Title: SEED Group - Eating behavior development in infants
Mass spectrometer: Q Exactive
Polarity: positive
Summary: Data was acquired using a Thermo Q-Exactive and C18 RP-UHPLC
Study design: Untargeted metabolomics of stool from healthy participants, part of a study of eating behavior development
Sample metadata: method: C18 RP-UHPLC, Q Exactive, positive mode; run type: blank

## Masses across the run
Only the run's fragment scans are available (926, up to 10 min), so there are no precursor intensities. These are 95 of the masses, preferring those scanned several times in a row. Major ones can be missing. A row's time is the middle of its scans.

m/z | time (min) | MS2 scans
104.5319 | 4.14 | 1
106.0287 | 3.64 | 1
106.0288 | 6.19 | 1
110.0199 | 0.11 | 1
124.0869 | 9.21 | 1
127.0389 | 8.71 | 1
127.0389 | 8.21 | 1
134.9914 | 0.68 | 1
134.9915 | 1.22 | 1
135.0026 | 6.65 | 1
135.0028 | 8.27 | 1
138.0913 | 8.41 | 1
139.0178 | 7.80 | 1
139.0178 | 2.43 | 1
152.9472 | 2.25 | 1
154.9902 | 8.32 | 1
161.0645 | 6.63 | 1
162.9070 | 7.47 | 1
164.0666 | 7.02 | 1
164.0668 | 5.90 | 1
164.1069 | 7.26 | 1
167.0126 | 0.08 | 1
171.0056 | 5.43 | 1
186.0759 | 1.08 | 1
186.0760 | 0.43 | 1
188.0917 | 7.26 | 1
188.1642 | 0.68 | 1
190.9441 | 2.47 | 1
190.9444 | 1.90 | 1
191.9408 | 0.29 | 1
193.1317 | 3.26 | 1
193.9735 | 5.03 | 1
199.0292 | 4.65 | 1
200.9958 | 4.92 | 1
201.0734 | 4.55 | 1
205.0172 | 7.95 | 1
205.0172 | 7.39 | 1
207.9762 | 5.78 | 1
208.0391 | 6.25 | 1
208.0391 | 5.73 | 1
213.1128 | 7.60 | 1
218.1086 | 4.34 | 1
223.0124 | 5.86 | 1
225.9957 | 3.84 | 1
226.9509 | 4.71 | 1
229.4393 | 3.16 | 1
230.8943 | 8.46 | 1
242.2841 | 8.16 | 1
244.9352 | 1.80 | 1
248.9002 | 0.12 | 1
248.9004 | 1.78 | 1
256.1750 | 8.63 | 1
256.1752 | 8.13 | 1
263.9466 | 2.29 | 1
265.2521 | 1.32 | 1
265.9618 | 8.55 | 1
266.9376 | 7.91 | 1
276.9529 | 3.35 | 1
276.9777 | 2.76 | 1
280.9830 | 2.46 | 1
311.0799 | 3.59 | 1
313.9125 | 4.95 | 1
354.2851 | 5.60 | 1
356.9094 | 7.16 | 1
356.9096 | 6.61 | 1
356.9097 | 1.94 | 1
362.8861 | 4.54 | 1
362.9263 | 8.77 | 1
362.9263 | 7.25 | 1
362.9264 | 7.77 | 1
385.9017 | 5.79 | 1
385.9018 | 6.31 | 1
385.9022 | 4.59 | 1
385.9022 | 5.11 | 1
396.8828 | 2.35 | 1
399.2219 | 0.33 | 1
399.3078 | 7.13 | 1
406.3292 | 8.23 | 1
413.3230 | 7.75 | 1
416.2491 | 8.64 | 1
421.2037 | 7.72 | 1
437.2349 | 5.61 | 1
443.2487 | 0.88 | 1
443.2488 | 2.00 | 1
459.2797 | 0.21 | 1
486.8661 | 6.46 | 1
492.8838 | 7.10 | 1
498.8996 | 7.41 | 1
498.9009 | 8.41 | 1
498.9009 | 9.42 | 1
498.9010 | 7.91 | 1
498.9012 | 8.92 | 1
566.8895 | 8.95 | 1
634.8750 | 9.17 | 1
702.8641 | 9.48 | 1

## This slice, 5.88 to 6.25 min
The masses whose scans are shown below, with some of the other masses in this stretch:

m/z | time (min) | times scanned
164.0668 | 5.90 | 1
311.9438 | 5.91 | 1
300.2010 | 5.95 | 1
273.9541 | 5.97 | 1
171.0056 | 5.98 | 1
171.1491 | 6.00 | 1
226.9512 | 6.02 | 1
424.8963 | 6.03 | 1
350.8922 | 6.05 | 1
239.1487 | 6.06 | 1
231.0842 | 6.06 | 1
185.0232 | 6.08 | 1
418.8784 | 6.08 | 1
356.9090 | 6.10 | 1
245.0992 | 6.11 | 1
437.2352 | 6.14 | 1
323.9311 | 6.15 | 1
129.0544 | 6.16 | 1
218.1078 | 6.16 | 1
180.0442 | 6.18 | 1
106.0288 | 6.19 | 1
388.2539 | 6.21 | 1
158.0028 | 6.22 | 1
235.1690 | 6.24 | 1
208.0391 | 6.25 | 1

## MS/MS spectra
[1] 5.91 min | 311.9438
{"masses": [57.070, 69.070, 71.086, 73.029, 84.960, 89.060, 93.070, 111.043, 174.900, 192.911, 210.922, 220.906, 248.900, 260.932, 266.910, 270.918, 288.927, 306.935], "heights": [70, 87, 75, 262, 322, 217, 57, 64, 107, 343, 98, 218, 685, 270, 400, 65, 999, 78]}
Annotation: Reads as inorganic or metal-containing ion. Estimated probability 0.80.

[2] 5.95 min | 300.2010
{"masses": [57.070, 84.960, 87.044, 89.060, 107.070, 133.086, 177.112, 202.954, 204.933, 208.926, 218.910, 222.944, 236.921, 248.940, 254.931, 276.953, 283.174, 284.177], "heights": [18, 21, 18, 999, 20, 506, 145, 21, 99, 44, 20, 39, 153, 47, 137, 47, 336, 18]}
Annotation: Likely Hexaethylene glycol, OCCOCCOCCOCCOCCOCCO (C12H26O7, [M+NH4]+). Estimated probability 0.80.
Possible structures for C12H26O7 [M+NH4]+ (probability):
  Hexaethylene glycol, OCCOCCOCCOCCOCCOCCO 80%
  not listed 20%
Annotated peaks:
  m/z 283.174 C12H27O7+ loss of NH3
  m/z 133.086 C6H13O3+ (piece *CCOCCOCCO)
  m/z 89.060 C4H9O2+ (piece *CCOCCO)

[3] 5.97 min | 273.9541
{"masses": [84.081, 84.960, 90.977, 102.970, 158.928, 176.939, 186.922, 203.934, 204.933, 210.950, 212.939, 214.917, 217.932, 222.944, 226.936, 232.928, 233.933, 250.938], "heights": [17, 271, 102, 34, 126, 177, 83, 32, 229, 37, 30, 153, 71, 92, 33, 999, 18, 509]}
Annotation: Reads as inorganic or metal-containing ion. Estimated probability 0.80.

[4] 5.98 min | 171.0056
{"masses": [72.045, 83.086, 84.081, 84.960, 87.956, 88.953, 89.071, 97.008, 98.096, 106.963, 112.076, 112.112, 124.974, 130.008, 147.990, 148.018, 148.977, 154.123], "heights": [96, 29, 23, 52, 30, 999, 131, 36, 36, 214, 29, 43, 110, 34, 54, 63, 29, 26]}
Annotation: No formula scored well. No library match.

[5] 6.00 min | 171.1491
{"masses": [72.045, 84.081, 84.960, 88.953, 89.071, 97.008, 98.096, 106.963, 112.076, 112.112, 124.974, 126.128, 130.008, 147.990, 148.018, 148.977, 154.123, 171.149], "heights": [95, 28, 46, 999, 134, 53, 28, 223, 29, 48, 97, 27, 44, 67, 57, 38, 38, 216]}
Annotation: Tentative composition C9H19N2O+. Some main peaks are unassigned, so the spectrum may be mixed.

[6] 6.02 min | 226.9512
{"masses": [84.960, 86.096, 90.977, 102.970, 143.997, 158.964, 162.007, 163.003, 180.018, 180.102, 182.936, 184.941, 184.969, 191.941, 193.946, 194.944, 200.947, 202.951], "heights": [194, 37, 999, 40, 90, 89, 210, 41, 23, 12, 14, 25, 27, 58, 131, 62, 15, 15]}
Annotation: Reads as salt cluster ion. Estimated probability 0.80.

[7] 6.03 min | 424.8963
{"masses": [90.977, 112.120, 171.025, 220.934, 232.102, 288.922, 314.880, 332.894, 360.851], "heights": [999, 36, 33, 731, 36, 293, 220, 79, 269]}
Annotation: Reads as inorganic or metal-containing ion. A better scan would help confirm this. Estimated probability 0.78.

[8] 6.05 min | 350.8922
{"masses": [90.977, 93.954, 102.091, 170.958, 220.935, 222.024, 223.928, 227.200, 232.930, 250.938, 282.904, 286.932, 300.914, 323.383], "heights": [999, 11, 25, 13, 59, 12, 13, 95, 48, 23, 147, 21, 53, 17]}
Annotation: Reads as inorganic or metal-containing ion. Estimated probability 0.80.

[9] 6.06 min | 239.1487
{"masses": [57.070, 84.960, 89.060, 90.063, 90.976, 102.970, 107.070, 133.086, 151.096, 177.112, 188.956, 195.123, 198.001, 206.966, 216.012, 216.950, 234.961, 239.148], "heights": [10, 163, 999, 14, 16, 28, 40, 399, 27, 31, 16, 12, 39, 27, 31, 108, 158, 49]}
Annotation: Likely pentaethylene glycol, OCCOCCOCCOCCOCCO (C10H22O6, [M+H]+). Estimated probability 0.87. Likely class: Organooxygen compounds.
Possible structures for C10H22O6 [M+H]+ (probability):
  pentaethylene glycol, OCCOCCOCCOCCOCCO 87%
  not listed 13%
Annotated peaks:
  m/z 239.148 C10H23O6+ (precursor)
  m/z 133.086 C6H13O3+ (piece *CCOCCOCCO)
  m/z 107.070 C4H11O3+ (piece *OCCOCCO)
  m/z 89.060 C4H9O2+ (piece *CCOCCO)

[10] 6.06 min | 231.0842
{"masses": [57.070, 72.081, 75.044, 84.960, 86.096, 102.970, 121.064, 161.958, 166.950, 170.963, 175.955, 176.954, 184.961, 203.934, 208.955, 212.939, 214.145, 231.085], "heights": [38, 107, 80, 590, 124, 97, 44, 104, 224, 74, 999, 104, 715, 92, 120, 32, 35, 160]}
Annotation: Fragments with one fitting formula: 75.044 C3H7O2+, 72.081 C4H10N+. No formula scored well. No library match.

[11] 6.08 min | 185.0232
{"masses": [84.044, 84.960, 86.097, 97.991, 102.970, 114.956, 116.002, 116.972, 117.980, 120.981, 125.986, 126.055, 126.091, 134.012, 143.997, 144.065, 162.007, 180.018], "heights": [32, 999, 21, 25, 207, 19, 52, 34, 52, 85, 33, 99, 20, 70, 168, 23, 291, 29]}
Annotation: Reads as calcium adduct ion (CaC5H9N2O3+). Estimated probability 0.93.

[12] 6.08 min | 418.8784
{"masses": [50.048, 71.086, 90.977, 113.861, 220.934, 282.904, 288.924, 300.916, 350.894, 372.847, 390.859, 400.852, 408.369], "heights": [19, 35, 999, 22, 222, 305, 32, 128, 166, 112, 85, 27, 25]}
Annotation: Reads as inorganic or metal-containing ion. Estimated probability 0.80.

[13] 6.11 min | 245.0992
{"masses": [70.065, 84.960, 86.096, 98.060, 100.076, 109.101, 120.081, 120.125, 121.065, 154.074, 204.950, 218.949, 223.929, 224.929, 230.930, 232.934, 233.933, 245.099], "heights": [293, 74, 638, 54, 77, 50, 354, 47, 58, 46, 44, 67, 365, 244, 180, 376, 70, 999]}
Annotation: Fragments with one fitting formula: 121.065 C8H9O+, 120.081 C8H10N+, 98.060 C5H8NO+, 86.096 C5H12N+, 70.065 C4H8N+. Often a marker: 120.081 (phenylalanine immonium), 86.096 (leucine or isoleucine immonium), 70.065 (proline immonium); isomers are possible. No formula scored well. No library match.

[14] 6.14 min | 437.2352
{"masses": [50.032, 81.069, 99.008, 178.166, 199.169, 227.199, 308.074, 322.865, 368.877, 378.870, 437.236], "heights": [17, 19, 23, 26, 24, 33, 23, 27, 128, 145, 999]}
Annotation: Ion formula C18H38NaO10+; adduct and structure open. Another ion of the same compound would help confirm this.

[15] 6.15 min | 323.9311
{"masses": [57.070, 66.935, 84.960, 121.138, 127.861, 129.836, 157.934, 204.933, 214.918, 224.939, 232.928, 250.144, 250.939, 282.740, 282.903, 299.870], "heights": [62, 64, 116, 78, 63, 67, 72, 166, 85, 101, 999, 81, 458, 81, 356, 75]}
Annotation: Reads as inorganic or metal-containing ion. Estimated probability 0.80.

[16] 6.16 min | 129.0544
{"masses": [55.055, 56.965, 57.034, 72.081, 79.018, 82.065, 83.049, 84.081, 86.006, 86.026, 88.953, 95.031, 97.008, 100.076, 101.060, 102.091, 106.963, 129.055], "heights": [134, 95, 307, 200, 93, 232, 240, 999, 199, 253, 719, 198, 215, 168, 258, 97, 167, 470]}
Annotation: Mass differences fit CO to 101.060, CH2O2 to 83.049, C2H2O3 to 55.055. Fragments with one fitting formula: 101.060 C5H9O2+, 83.049 C5H7O+, 57.034 C3H5O+, 55.055 C4H7+. No formula scored well. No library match.

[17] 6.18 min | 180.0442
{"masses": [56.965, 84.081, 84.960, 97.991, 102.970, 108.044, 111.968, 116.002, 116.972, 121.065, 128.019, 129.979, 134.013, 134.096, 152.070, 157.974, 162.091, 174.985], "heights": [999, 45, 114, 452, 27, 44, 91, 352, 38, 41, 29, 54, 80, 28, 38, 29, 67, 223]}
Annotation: Reads as calcium adduct ion (CaC6H10N3O+). Estimated probability 0.59.

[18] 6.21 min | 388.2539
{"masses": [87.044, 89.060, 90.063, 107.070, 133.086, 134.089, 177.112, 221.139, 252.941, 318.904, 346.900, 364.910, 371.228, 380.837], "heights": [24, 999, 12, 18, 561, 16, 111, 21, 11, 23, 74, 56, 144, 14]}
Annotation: Likely Octaethylene glycol, OCCOCCOCCOCCOCCOCCOCCOCCO (C16H34O9, [M+NH4]+). Estimated probability 0.89. Likely class: Organooxygen compounds.
Possible structures for C16H34O9 [M+NH4]+ (probability):
  Octaethylene glycol, OCCOCCOCCOCCOCCOCCOCCOCCO 89%
  not listed 11%
Annotated peaks:
  m/z 371.228 C16H35O9+ loss of NH3
  m/z 177.112 C8H17O4+ (piece *CCOCCOCCOCCO)
  m/z 133.086 C6H13O3+ (piece *CCOCCOCCO)
  m/z 89.060 C4H9O2+ (piece *CCOCCO)

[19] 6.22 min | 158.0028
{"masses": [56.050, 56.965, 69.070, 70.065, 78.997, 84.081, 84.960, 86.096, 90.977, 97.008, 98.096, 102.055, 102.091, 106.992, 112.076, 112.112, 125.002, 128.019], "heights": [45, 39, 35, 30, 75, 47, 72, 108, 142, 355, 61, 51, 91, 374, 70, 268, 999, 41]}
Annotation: No formula scored well. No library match.

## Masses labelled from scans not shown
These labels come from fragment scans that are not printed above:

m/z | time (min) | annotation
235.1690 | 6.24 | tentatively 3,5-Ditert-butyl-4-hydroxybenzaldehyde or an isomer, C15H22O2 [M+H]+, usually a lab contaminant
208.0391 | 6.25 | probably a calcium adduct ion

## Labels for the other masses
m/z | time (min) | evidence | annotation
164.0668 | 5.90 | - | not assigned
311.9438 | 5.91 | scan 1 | probably an inorganic or metal-containing ion
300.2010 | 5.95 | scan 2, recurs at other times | likely Hexaethylene glycol, C12H26O7 [M+NH4]+, usually a lab contaminant (perhaps background, or a peak's tail)
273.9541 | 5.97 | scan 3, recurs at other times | probably an inorganic or metal-containing ion (perhaps background, or a peak's tail)
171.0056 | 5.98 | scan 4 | not assigned
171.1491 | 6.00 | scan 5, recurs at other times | tentatively C9H19N2O+ (the spectrum may be mixed) (perhaps background, or a peak's tail)
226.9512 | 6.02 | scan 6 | probably a salt cluster ion
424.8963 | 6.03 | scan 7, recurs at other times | probably an inorganic or metal-containing ion (perhaps background, or a peak's tail)
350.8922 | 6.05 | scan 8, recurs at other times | probably an inorganic or metal-containing ion (perhaps background, or a peak's tail)
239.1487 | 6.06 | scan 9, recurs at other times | likely pentaethylene glycol, C10H22O6 [M+H]+, usually a lab contaminant (perhaps background, or a peak's tail)
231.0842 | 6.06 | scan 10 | not assigned
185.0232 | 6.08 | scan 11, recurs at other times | probably a calcium adduct ion (perhaps background, or a peak's tail)
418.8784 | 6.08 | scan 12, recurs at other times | probably an inorganic or metal-containing ion (perhaps background, or a peak's tail)
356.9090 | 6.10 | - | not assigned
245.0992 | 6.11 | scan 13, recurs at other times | not assigned (perhaps background, or a peak's tail)
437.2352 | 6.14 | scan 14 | probably C18H38NaO10+
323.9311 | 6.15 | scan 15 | probably an inorganic or metal-containing ion
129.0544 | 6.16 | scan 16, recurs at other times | not assigned (perhaps background, or a peak's tail)
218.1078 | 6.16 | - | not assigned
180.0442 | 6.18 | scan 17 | probably a calcium adduct ion
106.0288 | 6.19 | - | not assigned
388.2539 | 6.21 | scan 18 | likely Octaethylene glycol, C16H34O9 [M+NH4]+, usually a lab contaminant
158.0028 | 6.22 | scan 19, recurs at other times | not assigned (perhaps background, or a peak's tail)